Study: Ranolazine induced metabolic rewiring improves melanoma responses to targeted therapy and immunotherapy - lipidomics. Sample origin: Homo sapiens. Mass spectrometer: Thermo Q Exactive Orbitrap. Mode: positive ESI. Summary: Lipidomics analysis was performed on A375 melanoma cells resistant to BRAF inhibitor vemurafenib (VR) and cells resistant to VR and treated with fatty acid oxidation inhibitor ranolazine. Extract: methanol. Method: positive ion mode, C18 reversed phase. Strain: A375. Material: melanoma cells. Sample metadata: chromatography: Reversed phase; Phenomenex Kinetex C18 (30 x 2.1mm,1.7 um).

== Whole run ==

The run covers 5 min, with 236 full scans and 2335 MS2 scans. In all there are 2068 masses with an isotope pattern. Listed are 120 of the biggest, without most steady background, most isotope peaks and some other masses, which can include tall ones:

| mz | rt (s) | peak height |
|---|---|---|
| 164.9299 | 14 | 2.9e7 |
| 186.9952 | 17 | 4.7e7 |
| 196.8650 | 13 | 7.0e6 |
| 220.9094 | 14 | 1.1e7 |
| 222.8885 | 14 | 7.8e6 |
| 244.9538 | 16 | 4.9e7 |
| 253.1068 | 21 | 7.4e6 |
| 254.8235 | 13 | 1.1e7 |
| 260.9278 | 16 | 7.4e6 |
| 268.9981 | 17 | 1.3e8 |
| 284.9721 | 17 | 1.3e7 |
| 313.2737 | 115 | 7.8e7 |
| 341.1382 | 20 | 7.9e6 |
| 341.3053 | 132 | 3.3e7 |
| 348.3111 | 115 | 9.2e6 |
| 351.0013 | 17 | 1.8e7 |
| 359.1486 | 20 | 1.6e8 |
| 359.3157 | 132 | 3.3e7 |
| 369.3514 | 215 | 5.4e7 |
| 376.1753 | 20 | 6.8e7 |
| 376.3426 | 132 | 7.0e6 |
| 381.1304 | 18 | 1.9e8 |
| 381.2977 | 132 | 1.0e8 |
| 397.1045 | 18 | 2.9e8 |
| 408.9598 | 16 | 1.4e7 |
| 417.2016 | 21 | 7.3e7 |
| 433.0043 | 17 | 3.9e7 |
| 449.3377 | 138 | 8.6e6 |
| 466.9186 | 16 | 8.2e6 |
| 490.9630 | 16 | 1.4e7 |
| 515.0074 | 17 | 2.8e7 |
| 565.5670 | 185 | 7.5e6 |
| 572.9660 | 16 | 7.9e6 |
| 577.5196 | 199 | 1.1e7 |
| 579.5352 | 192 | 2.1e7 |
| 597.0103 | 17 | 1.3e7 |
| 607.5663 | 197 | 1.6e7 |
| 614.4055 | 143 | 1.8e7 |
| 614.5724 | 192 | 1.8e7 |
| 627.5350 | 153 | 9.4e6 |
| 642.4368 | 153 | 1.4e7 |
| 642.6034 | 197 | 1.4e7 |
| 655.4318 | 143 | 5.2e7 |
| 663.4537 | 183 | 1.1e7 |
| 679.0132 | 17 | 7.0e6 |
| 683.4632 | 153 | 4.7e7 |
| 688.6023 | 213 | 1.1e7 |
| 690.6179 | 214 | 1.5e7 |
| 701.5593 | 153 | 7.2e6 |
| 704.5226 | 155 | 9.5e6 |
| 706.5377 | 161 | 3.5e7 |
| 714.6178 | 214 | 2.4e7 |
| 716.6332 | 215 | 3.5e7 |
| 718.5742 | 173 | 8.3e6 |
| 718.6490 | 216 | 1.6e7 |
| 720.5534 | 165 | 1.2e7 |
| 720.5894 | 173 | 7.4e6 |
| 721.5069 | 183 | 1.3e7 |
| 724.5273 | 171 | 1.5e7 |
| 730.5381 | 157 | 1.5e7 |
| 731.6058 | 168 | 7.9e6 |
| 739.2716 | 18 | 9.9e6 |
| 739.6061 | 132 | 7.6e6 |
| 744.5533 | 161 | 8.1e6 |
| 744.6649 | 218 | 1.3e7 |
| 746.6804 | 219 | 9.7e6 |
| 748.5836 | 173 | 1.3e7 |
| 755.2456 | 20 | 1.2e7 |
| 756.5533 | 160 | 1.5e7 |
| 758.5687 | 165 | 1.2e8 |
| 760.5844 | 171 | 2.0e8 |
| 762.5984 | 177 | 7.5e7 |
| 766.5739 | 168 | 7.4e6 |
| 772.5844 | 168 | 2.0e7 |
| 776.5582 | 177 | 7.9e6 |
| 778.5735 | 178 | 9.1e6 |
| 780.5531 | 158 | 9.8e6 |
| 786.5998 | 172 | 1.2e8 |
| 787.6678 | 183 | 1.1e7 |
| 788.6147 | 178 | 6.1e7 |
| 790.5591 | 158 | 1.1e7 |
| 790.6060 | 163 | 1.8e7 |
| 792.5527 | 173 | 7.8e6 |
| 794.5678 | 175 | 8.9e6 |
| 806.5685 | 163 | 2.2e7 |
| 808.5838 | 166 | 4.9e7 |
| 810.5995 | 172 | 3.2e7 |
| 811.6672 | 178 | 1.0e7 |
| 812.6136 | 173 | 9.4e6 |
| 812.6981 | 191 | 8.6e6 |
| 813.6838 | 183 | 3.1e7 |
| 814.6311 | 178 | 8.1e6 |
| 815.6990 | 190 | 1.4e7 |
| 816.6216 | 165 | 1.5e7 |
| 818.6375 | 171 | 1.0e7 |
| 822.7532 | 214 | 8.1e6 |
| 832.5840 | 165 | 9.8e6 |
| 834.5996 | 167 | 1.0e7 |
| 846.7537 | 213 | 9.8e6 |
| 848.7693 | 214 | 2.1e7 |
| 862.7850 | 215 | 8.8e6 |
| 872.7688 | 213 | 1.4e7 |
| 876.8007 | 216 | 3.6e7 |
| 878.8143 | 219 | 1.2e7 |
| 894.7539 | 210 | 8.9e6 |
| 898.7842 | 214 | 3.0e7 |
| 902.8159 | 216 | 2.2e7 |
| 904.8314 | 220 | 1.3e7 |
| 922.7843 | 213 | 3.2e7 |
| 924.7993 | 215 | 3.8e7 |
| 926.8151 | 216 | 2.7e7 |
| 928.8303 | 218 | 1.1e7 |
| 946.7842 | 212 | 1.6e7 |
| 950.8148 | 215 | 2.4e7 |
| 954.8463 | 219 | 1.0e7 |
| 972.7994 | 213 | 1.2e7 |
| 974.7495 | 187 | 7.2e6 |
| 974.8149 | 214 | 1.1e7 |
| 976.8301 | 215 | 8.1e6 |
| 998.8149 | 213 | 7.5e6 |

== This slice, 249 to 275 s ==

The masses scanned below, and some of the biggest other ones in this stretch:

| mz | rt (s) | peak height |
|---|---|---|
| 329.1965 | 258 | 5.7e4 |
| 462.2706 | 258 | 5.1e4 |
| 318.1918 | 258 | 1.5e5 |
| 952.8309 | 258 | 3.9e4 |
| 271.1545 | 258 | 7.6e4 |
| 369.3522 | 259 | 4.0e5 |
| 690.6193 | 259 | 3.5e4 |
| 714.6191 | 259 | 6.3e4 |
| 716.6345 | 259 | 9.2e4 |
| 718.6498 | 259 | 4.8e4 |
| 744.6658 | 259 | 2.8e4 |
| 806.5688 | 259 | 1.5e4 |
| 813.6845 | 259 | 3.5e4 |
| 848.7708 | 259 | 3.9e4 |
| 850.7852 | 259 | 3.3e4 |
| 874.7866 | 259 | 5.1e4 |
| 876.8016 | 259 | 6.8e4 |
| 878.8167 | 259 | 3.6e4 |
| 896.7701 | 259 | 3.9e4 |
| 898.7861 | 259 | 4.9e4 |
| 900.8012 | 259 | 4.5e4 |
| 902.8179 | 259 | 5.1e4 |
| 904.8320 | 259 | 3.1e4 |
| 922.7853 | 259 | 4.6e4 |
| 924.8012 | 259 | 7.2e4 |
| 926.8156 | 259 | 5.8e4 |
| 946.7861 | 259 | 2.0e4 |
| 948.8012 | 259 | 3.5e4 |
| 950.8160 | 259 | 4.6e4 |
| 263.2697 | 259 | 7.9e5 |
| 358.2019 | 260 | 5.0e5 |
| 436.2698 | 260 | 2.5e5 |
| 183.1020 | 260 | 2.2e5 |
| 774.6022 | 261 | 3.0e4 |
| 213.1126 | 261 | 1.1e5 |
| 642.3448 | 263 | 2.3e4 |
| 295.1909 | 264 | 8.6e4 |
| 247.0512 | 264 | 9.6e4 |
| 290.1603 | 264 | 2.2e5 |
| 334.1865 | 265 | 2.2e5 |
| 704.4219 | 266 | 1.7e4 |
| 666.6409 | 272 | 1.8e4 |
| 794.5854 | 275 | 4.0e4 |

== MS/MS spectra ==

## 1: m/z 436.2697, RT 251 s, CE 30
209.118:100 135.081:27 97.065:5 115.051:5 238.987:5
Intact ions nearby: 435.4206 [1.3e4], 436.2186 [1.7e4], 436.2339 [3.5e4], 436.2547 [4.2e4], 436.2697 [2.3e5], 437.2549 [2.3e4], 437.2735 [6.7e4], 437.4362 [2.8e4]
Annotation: Ion formula probably C24H38NO6+.
Assigned peaks:
  209.118 C12H17O3+
  135.081 C9H11O+
  97.065 C6H9O+

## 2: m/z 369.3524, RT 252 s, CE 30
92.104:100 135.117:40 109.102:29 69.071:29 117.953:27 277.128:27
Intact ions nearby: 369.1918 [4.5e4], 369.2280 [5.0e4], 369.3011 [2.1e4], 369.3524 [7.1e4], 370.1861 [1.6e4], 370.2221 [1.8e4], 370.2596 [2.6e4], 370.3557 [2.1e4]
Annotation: Ion formula probably C27H45+. This scan alone may not settle the call. Much of the strong signal is not assigned to this ion. The spectrum may be mixed.

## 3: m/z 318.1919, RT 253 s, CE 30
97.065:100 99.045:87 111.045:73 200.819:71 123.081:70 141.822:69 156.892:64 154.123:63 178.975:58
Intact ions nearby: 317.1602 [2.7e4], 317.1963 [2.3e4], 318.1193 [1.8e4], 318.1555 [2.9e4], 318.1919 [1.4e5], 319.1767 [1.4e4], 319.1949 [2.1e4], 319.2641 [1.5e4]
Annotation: Ion formula probably C15H28NO6+. This scan alone may not settle the call.
Assigned peaks:
  154.123 C9H16NO+
  123.081 C8H11O+
  111.045 C6H7O2+
  99.045 C5H7O2+
  97.065 C6H9O+

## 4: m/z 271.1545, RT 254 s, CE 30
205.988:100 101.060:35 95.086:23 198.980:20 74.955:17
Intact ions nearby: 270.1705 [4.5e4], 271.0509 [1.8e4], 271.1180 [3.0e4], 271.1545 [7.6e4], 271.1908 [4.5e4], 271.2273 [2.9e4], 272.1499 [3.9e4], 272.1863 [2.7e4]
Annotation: Ion formula probably C14H23O5+. This ion alone may not settle the call. Much of the strong signal is not assigned to this ion. The spectrum may be mixed.

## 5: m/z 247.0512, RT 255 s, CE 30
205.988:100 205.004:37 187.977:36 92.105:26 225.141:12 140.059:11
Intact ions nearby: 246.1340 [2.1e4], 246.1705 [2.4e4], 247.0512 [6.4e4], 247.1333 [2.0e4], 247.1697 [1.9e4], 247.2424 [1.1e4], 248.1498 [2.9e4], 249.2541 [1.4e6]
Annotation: Likely inorganic or metal-containing ion. The spectrum may be mixed.

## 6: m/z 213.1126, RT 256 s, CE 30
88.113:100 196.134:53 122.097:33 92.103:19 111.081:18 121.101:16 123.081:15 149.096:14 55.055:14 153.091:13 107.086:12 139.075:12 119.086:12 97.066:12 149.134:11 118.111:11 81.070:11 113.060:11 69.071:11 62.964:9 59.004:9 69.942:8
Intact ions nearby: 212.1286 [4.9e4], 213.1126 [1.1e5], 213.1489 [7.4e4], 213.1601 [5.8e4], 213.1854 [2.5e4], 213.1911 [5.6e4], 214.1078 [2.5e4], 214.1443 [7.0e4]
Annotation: Low-mass fragments fit 122.097 C8H12N+, 121.101 C9H13+, 119.086 C9H11+, 113.060 C6H9O2+, 107.086 C8H11+, 97.066 C6H9O+, 81.070 C6H9+, 69.071 C5H9+, 55.055 C4H7+. The spectrum may be mixed.

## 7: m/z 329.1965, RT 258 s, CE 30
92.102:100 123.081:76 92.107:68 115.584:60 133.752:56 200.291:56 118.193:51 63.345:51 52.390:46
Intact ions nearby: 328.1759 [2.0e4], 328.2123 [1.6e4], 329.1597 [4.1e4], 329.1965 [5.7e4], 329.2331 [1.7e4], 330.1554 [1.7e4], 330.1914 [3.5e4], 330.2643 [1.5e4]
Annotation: Ion formula probably C17H29O6+. This ion alone may not settle the call. Much of the strong signal is not assigned to this ion. The spectrum may be mixed.

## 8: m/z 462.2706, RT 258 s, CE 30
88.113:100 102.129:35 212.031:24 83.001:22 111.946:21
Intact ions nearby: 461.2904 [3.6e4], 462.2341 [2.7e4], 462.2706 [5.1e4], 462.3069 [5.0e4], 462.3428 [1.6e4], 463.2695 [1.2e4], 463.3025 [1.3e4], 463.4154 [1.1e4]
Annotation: Low-mass fragments fit 102.129 C6H16N+, 88.113 C5H14N+. The spectrum may be mixed.

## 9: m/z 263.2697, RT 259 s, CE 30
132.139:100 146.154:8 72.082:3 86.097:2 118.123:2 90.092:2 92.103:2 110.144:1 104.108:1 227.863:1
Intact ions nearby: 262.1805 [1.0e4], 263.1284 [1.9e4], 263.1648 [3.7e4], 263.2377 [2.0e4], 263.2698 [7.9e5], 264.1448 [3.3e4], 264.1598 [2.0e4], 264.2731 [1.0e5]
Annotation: The ion at 132.139 would be the monomer if this is a proton-bound dimer. Low-mass fragments fit 146.154 C8H20NO+, 132.139 C7H18NO+.

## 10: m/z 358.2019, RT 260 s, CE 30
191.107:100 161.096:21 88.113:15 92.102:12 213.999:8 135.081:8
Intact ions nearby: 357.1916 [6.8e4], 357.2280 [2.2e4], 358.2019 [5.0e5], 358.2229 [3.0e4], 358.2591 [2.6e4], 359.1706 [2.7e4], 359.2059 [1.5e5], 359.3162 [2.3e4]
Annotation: Composition C21H28NO4+; not identified further. This scan alone may not settle the call.

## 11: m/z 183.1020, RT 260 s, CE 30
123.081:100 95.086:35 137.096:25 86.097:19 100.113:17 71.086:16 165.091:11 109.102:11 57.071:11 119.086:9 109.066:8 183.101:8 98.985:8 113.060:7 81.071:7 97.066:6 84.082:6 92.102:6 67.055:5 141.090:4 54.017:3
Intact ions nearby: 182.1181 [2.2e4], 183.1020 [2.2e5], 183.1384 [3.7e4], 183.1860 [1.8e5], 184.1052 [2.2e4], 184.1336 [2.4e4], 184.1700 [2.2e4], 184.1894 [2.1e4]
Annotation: Mass differences fit C2H4O2 to 123.081. Low-mass fragments fit 119.086 C9H11+, 109.102 C8H13+, 109.066 C7H9O+, 97.066 C6H9O+, 95.086 C7H11+, 81.071 C6H9+, 71.086 C5H11+, 67.055 C5H7+, 57.071 C4H9+. The spectrum may be mixed.

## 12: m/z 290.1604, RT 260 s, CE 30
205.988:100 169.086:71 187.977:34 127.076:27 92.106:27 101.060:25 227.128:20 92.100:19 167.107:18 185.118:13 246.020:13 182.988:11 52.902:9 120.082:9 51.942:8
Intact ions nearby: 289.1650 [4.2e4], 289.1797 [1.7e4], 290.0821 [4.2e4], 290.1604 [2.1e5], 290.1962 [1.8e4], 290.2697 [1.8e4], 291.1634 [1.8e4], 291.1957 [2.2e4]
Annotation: Ion formula probably C13H24NO6+. The call may need more than this one scan. Much of the strong signal is not assigned to this ion.

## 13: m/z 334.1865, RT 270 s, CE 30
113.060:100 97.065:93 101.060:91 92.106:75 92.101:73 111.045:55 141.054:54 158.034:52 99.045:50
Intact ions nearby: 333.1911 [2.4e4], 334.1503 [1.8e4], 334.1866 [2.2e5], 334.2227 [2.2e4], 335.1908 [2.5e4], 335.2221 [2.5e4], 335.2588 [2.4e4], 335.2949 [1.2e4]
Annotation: Ion formula probably C15H28NO7+.
Assigned peaks:
  113.060 C6H9O2+
  111.045 C6H7O2+
  101.060 C5H9O2+
  99.045 C5H7O2+
  97.065 C6H9O+

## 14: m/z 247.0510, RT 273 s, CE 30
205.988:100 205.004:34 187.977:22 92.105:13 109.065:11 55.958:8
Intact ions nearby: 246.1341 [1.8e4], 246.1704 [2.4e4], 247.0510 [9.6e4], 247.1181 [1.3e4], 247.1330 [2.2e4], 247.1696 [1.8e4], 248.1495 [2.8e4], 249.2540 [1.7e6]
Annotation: Likely inorganic or metal-containing ion.

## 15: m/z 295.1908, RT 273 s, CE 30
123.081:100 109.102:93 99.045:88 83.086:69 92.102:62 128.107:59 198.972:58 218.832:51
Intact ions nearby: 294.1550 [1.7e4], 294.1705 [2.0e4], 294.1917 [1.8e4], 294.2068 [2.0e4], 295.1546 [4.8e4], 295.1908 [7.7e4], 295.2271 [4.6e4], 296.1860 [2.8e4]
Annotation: Ion formula probably C17H27O4+. The spectrum may be mixed.
Ranked candidates for C17H26O4 [M+H]+:
  6-Gingerol, CCCCCC(O)CC(=O)CCc1ccc(O)c(OC)c1 (0.12)
  none of these (0.88)
Assigned peaks:
  123.081 C8H11O+
  109.102 C8H13+
  99.045 C5H7O2+
  83.086 C6H11+

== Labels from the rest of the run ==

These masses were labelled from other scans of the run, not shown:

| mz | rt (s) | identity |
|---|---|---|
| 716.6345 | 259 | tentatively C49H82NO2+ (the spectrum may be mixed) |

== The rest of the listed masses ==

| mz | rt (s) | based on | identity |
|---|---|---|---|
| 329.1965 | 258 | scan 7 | tentatively C17H29O6+ (the spectrum may be mixed) |
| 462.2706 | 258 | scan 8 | unassigned |
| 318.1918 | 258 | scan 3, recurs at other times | tentatively C15H28NO6+ (perhaps background, or a peak's tail) |
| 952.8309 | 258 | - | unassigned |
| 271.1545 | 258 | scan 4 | tentatively C14H23O5+ (the spectrum may be mixed) |
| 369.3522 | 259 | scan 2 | tentatively C27H45+ (the spectrum may be mixed) |
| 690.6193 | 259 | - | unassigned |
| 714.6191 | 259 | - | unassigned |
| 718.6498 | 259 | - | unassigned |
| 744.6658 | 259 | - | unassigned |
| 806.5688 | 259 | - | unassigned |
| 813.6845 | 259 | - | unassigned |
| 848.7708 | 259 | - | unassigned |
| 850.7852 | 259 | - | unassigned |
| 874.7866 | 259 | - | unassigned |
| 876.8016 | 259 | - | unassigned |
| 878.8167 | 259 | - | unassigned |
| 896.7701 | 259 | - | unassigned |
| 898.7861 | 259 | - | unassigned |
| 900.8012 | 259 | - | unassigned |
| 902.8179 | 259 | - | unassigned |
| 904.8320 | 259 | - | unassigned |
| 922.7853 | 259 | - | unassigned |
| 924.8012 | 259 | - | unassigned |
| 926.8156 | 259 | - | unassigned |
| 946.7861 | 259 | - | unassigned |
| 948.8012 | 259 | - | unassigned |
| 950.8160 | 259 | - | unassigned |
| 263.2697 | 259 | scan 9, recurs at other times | unassigned (perhaps background, or a peak's tail) |
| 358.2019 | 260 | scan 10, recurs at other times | probably C21H28NO4+ (perhaps background, or a peak's tail) |
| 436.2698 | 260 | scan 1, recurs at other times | tentatively C24H38NO6+ (perhaps background, or a peak's tail) |
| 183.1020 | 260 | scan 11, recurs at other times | unassigned (perhaps background, or a peak's tail) |
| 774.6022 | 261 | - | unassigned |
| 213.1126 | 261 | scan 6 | unassigned |
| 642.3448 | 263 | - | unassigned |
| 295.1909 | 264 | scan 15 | tentatively C17H27O4+ (the spectrum may be mixed) |
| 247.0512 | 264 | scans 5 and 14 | probably an inorganic or metal-containing ion |
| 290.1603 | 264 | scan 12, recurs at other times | tentatively C13H24NO6+ (the spectrum may be mixed) (perhaps background, or a peak's tail) |
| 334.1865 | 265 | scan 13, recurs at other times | tentatively C15H28NO7+ (perhaps background, or a peak's tail) |
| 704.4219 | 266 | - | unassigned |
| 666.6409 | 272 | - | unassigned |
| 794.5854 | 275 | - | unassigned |